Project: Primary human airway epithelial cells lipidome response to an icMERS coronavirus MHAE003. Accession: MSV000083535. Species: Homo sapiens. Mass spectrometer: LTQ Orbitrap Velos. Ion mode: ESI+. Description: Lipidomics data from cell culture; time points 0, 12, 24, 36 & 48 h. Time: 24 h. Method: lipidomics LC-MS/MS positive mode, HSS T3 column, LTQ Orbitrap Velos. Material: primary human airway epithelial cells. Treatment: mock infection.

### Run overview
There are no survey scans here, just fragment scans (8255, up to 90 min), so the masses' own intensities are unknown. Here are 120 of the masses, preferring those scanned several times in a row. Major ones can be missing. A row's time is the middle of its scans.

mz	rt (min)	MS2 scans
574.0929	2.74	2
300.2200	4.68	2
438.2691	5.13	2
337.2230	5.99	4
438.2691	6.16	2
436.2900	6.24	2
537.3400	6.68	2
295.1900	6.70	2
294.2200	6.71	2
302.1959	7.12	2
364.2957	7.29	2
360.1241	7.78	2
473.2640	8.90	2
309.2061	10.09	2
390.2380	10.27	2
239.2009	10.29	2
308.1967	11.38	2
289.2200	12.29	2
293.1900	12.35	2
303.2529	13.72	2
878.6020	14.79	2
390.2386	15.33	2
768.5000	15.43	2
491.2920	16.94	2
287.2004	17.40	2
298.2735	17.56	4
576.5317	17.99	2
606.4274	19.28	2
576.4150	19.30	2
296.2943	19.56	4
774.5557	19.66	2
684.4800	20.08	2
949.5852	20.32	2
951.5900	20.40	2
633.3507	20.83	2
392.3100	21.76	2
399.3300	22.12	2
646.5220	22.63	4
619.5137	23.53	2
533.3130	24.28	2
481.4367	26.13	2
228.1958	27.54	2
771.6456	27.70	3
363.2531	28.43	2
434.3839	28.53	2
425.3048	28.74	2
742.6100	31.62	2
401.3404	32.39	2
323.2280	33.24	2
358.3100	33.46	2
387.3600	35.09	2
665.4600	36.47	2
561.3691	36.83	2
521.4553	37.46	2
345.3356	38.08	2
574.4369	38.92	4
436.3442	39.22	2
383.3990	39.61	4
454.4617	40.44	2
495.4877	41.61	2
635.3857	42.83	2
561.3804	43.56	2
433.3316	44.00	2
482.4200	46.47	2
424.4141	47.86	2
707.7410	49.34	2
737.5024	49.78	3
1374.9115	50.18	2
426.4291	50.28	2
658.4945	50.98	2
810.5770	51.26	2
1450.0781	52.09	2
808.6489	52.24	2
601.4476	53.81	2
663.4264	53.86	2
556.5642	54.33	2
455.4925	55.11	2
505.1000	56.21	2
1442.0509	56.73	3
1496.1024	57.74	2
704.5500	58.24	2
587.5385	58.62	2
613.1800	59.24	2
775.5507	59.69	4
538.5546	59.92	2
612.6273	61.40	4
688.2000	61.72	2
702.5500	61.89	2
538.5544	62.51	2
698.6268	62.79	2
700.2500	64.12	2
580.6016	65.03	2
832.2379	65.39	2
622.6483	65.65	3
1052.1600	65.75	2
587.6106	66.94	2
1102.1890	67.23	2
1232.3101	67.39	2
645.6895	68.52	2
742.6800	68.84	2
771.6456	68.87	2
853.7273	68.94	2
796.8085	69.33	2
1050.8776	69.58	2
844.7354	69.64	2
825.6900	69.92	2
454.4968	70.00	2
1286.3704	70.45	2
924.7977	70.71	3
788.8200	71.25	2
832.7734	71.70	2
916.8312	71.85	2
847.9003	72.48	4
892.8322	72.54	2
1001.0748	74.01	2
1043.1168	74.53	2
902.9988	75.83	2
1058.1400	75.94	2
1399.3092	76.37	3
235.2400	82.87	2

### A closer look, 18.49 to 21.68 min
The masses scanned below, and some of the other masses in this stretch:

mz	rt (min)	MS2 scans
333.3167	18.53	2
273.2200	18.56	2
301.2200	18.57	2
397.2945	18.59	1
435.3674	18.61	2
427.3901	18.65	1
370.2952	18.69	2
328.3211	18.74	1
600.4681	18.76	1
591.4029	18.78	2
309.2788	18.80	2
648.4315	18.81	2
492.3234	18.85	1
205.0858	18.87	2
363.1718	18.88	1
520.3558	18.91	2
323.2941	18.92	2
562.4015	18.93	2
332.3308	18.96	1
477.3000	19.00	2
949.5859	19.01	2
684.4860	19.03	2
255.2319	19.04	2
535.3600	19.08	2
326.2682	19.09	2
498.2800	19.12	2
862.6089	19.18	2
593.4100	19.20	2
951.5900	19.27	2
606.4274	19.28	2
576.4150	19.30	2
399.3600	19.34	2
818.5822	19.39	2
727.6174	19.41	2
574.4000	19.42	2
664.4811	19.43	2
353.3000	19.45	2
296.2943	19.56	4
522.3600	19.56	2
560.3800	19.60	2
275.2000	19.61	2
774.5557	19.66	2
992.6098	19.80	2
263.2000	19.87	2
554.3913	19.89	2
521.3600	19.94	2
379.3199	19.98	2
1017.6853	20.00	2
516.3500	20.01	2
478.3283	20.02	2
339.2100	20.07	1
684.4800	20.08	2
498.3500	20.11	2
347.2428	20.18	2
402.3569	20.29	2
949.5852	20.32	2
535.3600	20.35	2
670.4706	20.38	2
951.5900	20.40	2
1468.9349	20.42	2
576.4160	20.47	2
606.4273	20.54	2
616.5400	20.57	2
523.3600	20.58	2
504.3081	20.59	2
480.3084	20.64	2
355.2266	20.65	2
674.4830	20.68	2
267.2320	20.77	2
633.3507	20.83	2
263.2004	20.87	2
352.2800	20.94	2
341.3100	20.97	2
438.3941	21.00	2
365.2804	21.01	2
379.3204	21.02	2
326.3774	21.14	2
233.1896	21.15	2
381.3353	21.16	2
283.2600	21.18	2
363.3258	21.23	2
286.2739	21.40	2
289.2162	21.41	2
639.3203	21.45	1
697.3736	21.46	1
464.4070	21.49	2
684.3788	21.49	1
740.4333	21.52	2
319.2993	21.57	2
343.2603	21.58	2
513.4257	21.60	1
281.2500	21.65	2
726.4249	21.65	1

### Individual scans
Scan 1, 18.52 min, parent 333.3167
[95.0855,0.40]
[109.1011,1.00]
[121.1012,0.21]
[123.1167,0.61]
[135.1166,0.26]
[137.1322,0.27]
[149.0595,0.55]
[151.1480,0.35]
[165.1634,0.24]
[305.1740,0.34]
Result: By mass alone: 165.1634 C12H21+, 151.1480 C11H19+, 137.1322 C10H17+, 135.1166 C10H15+, 123.1167 C9H15+, 121.1012 C9H13+, 109.1011 C8H13+, 95.0855 C7H11+.

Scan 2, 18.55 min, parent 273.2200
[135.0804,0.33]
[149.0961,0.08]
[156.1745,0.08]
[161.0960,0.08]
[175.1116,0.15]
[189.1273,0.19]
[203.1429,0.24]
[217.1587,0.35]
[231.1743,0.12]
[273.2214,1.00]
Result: Likely formula C19H28O ([M+H]+, ion C19H29O+). Confidence 0.82. Class: Prenol lipids.
Peaks: m/z 135.0804 C9H11O+; m/z 149.0961 C10H13O+; m/z 161.0960 C11H13O+; m/z 175.1116 C12H15O+ loss of C7H14; m/z 189.1273 C13H17O+ loss of C6H12; m/z 203.1429 C14H19O+ loss of C5H10; m/z 217.1587 C15H21O+ loss of C4H8; m/z 231.1743 C16H23O+ loss of C3H6; m/z 273.2214 C19H29O+ (precursor)

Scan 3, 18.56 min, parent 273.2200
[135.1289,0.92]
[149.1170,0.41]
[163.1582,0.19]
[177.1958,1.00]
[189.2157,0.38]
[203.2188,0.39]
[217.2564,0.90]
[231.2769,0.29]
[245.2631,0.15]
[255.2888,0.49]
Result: The ion is C19H29O+. This scan alone may not settle the call. Some main peaks are unassigned, so the spectrum may be mixed.

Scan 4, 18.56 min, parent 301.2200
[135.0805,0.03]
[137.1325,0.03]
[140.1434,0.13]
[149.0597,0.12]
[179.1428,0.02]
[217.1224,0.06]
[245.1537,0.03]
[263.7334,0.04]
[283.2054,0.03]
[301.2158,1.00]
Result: By mass alone: 137.1325 C10H17+.

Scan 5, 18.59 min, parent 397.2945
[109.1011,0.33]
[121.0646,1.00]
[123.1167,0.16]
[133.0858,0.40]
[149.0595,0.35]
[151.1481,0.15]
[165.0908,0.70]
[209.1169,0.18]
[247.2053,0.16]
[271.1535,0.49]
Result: [M+H]+ of C23H40O5; a weak lead is nonoxynol 4, CCCCCCCCCc1ccc(OCCOCCOCCOCCO)cc1 or something close to it. Confidence 0.51.
Peaks: m/z 109.1011 C8H13+; m/z 121.0646 C8H9O+; m/z 123.1167 C9H15+; m/z 149.0595 C9H9O2+; m/z 151.1481 C11H19+; m/z 165.0908 C10H13O2+; m/z 209.1169 C12H17O3+; m/z 247.2053 C17H27O+; m/z 271.1535 C14H23O5+
Possible structures for C23H40O5 [M+H]+ (probability): nonoxynol 4, CCCCCCCCCc1ccc(OCCOCCOCCOCCO)cc1: 9%; CCCCCCC(C)(C)c1ccc(OCCOCCOCCOCCO)cc1: 6%; not listed: 85%

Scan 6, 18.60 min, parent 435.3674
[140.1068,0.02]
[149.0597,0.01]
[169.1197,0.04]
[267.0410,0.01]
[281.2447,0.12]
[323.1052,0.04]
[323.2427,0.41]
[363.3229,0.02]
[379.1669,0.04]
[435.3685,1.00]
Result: Candidate ion formulas, none certain: C25H47N4O2+, score 0.16.

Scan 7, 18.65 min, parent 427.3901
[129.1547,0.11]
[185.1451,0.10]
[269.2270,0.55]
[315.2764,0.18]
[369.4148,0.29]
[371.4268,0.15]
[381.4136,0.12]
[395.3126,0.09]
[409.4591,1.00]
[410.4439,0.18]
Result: Tentative composition C25H51N2O3+. This scan alone may not settle the call. Some main peaks are unassigned, so the spectrum may be mixed.

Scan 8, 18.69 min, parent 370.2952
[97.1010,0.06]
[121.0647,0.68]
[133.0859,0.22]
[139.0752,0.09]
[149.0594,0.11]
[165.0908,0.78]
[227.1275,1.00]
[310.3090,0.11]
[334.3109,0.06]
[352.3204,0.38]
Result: Candidate ion formulas, none certain: C21H40NO4+, score 0.75. Assuming C21H40NO4+: fragment formulas: 227.1275 C12H19O4+, 165.0908 C10H13O2+, 149.0594 C9H9O2+, 139.0752 C8H11O2+, 121.0647 C8H9O+, 97.1010 C7H13+. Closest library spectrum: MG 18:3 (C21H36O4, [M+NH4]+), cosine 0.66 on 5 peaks; too weak to name it.

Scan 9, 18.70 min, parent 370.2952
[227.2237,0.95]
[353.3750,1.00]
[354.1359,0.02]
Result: The ion is C21H40NO4+. This scan alone may not settle the call. Some main peaks are unassigned, so the spectrum may be mixed.

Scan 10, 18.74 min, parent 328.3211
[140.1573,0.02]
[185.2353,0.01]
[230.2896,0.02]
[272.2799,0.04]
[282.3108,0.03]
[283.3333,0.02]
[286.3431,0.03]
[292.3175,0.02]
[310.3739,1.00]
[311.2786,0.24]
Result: Tentative composition C20H42NO2+. Some main peaks are unassigned, so the spectrum may be mixed.

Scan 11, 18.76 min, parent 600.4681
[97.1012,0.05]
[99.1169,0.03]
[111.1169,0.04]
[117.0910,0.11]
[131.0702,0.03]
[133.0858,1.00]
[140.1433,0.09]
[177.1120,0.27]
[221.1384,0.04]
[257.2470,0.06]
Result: Likely Polidocanol, CCCCCCCCCCCCOCCOCCOCCOCCOCCOCCOCCOCCOCCO or a close isomer (C30H62O10, [M+NH4]+). Confidence 0.89. Class: Organooxygen compounds.
Peaks: m/z 97.1012 C7H13+; m/z 111.1169 C8H15+; m/z 117.0910 C6H13O2+; m/z 133.0858 C6H13O3+; m/z 177.1120 C8H17O4+; m/z 257.2470 C16H33O2+

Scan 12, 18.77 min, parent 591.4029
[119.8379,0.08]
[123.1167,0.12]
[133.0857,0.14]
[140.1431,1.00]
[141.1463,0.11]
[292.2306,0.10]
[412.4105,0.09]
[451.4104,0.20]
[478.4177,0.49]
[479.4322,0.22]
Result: By mass alone: 140.1431 C9H18N+, 123.1167 C9H15+.

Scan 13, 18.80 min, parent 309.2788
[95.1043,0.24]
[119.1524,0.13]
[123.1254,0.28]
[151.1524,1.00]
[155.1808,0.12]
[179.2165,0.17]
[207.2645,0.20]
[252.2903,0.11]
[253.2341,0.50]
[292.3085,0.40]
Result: Tentative composition C20H37O2+. Some main peaks are unassigned, so the spectrum may be mixed.

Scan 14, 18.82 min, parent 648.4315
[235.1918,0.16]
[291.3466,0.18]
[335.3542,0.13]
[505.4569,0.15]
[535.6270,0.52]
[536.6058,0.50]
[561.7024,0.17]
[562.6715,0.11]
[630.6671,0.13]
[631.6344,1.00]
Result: The ion is C33H62NO11+. This scan alone may not settle the call. Some main peaks are unassigned, so the spectrum may be mixed.

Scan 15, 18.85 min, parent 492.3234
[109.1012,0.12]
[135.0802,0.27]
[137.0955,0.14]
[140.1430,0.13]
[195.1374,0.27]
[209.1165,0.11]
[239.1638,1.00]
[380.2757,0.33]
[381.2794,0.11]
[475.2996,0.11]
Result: Tentative composition C28H47NO4P+. This scan alone may not settle the call.

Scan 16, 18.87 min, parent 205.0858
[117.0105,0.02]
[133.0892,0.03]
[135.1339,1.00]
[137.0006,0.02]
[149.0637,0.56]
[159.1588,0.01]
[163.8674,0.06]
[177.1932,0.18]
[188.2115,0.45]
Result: The ion is C12H13O3+. This scan alone may not settle the call. Some main peaks are unassigned, so the spectrum may be mixed.

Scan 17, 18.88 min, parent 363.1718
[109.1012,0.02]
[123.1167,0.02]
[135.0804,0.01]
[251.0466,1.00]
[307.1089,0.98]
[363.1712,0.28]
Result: Likely formula C20H27O4P ([M+H]+, ion C20H28O4P+). Confidence 0.72.
Peaks: m/z 251.0466 C12H12O4P+; m/z 307.1089 C16H20O4P+ loss of C4H8; m/z 363.1712 C20H28O4P+ (precursor)
Possible structures for C20H27O4P [M+H]+ (probability): bis(4-tert-butylphenyl) hydrogen phosphate, CC(C)(C)c1ccc(OP(=O)(O)Oc2ccc(C(C)(C)C)cc2)cc1: 28%; bis(2-tert-butylphenyl) hydrogen phosphate, CC(C)(C)c1ccccc1OP(=O)(O)Oc1ccccc1C(C)(C)C: 8%; not listed: 64%

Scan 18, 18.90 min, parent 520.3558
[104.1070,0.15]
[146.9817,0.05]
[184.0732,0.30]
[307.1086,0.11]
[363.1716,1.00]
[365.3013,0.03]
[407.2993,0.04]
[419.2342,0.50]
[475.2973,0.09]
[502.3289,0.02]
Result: Tentative composition C30H51NO4P+. Confidence 0.75.
Peaks: m/z 184.0732 C5H15NO4P+; m/z 307.1086 C16H20O4P+; m/z 363.1716 C20H28O4P+; m/z 419.2342 C24H36O4P+; m/z 475.2973 C28H44O4P+ loss of C2H7N

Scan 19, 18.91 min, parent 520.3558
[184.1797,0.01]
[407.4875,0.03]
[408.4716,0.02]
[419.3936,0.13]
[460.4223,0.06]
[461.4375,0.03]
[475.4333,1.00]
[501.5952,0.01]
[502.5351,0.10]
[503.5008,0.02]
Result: Tentative composition C30H51NO4P+. This scan alone may not settle the call. Some main peaks are unassigned, so the spectrum may be mixed.

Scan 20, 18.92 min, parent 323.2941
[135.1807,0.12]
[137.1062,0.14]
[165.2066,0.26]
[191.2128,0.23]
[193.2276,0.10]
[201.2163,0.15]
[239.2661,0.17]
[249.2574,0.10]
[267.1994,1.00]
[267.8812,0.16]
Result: The ion is C21H39O2+. This scan alone may not settle the call. Some main peaks are unassigned, so the spectrum may be mixed.

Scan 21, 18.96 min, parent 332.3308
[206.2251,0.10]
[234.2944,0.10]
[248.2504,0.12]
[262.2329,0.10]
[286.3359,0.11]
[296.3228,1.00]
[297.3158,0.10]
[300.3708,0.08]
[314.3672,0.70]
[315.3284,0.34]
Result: The ion is C23H42N+. This scan alone may not settle the call. Some main peaks are unassigned, so the spectrum may be mixed.

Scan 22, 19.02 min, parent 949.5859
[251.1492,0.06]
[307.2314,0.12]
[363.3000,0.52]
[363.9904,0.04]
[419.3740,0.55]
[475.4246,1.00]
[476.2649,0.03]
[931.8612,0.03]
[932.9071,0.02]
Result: Tentative composition C56H87O8P2+. This scan alone may not settle the call. Confidence 0.74.
Peaks: m/z 363.3000 C20H44O3P+; m/z 419.3740 C24H51O5+; m/z 475.4246 C28H60O3P+
Possible structures for C28H43O4P [2M+H]+ (probability): bis(2,4-ditert-butylphenyl) hydrogen phosphate, CC(C)(C)c1ccc(OP(=O)(O)Oc2ccc(C(C)(C)C)cc2C(C)(C)C)c(C(C)(C)C)c1: 29%; bis(2,6-ditert-butylphenyl) hydrogen phosphate, CC(C)(C)c1cccc(C(C)(C)C)c1OP(=O)(O)Oc1c(C(C)(C)C)cccc1C(C)(C)C: 3%; not listed: 68%

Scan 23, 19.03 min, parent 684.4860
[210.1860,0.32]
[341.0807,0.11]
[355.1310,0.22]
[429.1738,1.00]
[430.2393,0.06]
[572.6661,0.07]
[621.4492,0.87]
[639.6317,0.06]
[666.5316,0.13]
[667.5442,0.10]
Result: Reads as siloxane background ion. This scan alone may not settle the call. Confidence 0.93.

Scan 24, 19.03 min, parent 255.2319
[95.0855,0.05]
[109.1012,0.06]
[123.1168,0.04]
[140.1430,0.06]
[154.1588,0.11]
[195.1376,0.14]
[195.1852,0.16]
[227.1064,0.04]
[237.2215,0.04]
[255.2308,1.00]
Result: Likely formula C16H30O2 ([M+H]+, ion C16H31O2+).

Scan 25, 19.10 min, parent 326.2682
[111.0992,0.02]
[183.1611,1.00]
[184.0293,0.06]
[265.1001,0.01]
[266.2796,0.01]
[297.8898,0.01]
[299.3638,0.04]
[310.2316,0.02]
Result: Tentative composition C19H36NO3+. Confidence 0.68.

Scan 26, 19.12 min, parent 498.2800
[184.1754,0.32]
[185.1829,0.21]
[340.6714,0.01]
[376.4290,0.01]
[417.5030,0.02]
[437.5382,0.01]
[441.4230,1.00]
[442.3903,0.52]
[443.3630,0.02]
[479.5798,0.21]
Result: Tentative composition C22H45NO9P+.

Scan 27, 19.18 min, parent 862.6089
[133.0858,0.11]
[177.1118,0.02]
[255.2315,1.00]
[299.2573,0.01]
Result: [M+NH4]+ of C42H84O16; a weak lead is CCCCCCCCCCCCCC(=O)OCCOCCOCCOCCOCCOCCOCCOCCOCCOCCOCCOCCOCCOCCO or something close to it. Confidence 0.52. Class: Fatty Acyls.
Peaks: m/z 133.0858 C6H13O3+; m/z 255.2315 C16H31O2+

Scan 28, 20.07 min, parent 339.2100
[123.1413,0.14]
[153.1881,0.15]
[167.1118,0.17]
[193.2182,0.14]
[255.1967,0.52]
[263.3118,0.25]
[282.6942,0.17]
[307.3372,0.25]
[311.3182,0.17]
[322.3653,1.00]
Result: No confident match or formula.

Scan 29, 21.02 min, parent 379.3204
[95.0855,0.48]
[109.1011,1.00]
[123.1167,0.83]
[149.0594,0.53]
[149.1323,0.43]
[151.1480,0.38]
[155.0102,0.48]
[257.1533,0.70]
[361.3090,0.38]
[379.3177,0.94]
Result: Mass differences fit H2O to 361.3090. By mass alone: 151.1480 C11H19+, 149.1323 C11H17+, 123.1167 C9H15+, 109.1011 C8H13+, 95.0855 C7H11+.

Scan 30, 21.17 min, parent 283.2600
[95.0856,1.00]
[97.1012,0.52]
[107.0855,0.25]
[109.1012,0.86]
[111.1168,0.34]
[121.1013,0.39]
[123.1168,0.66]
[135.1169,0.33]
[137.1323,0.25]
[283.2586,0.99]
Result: No annotation.

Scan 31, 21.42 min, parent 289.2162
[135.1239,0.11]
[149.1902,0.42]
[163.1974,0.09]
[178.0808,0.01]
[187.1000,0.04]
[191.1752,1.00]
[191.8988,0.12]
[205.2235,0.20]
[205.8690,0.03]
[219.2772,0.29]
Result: The ion is C19H29O2+. This scan alone may not settle the call. Some main peaks are unassigned, so the spectrum may be mixed.

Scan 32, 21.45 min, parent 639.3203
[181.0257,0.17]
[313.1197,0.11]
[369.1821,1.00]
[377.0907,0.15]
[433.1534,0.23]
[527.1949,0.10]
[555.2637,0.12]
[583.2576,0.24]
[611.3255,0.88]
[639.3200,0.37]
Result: Mass differences fit CO to 611.3255, C4H8 to 583.2576. Candidate ion formulas, none certain: C33H53O8P2+, score 0.40.

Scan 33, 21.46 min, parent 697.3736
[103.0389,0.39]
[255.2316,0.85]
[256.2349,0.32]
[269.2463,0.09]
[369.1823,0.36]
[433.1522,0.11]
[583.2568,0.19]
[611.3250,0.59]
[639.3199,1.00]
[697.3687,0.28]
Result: By mass alone: 103.0389 C4H7O3+.

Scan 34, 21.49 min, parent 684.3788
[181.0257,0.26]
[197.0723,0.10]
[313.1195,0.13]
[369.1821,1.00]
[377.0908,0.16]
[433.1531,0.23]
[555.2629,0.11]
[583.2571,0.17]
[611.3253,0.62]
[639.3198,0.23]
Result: Mass differences fit C2H7N to 639.3198.

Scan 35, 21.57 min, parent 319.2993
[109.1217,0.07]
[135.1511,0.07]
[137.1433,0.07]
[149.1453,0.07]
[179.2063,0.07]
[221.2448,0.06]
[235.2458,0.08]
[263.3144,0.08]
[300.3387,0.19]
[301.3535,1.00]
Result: The ion is C22H39O+. This scan alone may not settle the call. Some main peaks are unassigned, so the spectrum may be mixed.

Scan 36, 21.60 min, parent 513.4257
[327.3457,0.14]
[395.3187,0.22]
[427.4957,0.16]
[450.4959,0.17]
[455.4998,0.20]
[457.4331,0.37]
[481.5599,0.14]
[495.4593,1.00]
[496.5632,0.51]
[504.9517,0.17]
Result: Tentative composition C29H57N2O5+. Some main peaks are unassigned, so the spectrum may be mixed.

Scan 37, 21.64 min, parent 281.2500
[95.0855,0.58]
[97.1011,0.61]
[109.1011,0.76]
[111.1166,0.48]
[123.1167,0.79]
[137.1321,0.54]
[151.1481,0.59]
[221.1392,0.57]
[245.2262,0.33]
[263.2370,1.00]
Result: No confident match or formula.

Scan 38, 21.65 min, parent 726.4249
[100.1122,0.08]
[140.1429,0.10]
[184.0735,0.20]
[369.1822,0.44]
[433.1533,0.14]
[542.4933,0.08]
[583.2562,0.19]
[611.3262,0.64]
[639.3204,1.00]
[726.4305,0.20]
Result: By mass alone: 140.1429 C9H18N+, 100.1122 C6H14N+. Candidate ion formulas, none certain: C38H66NO8P2+, score 0.13.

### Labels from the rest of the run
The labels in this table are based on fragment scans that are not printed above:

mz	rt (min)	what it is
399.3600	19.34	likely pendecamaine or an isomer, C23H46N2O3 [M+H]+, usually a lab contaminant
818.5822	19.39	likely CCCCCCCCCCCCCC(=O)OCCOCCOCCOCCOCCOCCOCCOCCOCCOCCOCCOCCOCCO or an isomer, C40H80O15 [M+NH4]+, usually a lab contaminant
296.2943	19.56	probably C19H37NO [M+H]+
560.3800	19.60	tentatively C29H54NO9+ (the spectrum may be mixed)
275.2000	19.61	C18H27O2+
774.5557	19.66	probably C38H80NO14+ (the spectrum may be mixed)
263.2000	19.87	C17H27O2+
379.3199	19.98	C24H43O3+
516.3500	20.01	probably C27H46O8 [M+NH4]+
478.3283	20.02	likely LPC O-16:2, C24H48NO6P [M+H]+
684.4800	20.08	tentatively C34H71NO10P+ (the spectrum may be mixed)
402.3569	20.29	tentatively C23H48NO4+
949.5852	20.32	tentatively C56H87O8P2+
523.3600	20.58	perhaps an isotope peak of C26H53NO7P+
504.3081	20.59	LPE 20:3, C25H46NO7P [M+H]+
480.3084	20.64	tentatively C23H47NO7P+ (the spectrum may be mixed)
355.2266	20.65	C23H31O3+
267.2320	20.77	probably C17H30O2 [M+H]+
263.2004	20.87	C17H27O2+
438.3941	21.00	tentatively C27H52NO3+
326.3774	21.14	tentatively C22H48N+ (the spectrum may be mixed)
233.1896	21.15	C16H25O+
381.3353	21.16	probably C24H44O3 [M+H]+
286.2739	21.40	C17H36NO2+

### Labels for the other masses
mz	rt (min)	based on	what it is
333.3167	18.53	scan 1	unassigned
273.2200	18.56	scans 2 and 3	probably C19H28O [M+H]+
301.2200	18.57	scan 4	unassigned
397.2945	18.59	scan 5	tentatively nonoxynol 4 or an isomer, C23H40O5 [M+H]+, usually a lab contaminant
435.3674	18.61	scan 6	unassigned
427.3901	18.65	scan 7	tentatively C25H51N2O3+ (the spectrum may be mixed)
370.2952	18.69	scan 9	probably C21H40NO4+ (the spectrum may be mixed)
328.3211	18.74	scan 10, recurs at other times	tentatively C20H42NO2+ (the spectrum may be mixed) (perhaps background, or a peak's tail)
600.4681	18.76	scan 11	likely Polidocanol or an isomer, C30H62O10 [M+NH4]+, usually a lab contaminant
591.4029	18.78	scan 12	unassigned
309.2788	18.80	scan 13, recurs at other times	tentatively C20H37O2+ (the spectrum may be mixed) (perhaps background, or a peak's tail)
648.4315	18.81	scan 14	probably C33H62NO11+ (the spectrum may be mixed)
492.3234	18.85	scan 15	tentatively C28H47NO4P+
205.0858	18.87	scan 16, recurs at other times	probably C12H13O3+ (the spectrum may be mixed) (perhaps background, or a peak's tail)
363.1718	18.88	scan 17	probably C20H27O4P [M+H]+
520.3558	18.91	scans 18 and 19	tentatively C30H51NO4P+
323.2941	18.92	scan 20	probably C21H39O2+ (the spectrum may be mixed)
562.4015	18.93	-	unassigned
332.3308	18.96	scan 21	probably C23H42N+ (the spectrum may be mixed)
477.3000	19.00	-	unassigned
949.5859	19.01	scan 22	tentatively C56H87O8P2+
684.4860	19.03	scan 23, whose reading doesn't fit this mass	unassigned
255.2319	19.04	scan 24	probably C16H30O2 [M+H]+
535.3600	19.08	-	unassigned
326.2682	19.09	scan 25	tentatively C19H36NO3+
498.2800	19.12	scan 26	tentatively C22H45NO9P+
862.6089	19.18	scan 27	tentatively CCCCCCCCCCCCCC(=O)OCCOCCOCCOCCOCCOCCOCCOCCOCCOCCOCCOCCOCCOCCO or an isomer, C42H84O16 [M+NH4]+, usually a lab contaminant
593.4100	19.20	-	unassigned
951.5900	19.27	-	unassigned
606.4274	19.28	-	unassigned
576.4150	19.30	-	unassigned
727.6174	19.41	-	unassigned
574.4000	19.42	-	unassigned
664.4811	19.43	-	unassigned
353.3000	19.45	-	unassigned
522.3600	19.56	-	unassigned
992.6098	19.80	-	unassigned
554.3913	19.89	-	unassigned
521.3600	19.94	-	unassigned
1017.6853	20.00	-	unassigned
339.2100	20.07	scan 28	unassigned
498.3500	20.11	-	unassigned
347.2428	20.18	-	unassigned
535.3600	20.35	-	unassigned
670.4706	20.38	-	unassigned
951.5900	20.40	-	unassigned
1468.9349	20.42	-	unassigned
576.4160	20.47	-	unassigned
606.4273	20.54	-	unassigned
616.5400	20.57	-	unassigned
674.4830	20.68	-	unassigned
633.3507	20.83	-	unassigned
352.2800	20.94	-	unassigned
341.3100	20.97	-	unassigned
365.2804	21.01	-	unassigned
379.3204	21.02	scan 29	unassigned
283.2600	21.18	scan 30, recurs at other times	unassigned (perhaps background, or a peak's tail)
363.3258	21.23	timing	probably [M+H-H2O]+ of the molecule that gives 381.3353 (C24H44O3)
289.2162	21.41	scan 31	probably C19H29O2+ (the spectrum may be mixed)
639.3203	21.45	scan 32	unassigned
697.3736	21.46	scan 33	unassigned
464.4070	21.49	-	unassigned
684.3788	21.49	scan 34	unassigned
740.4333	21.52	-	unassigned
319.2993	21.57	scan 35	probably C22H39O+ (the spectrum may be mixed)
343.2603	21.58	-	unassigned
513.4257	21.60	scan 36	tentatively C29H57N2O5+ (the spectrum may be mixed)
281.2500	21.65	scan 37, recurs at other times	unassigned (perhaps background, or a peak's tail)
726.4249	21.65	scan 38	unassigned

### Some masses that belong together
- At 21.16 min, 2 masses probably come from one molecule, C24H44O3: 381.3353 [M+H]+ and 363.3258 [M+H-H2O]+.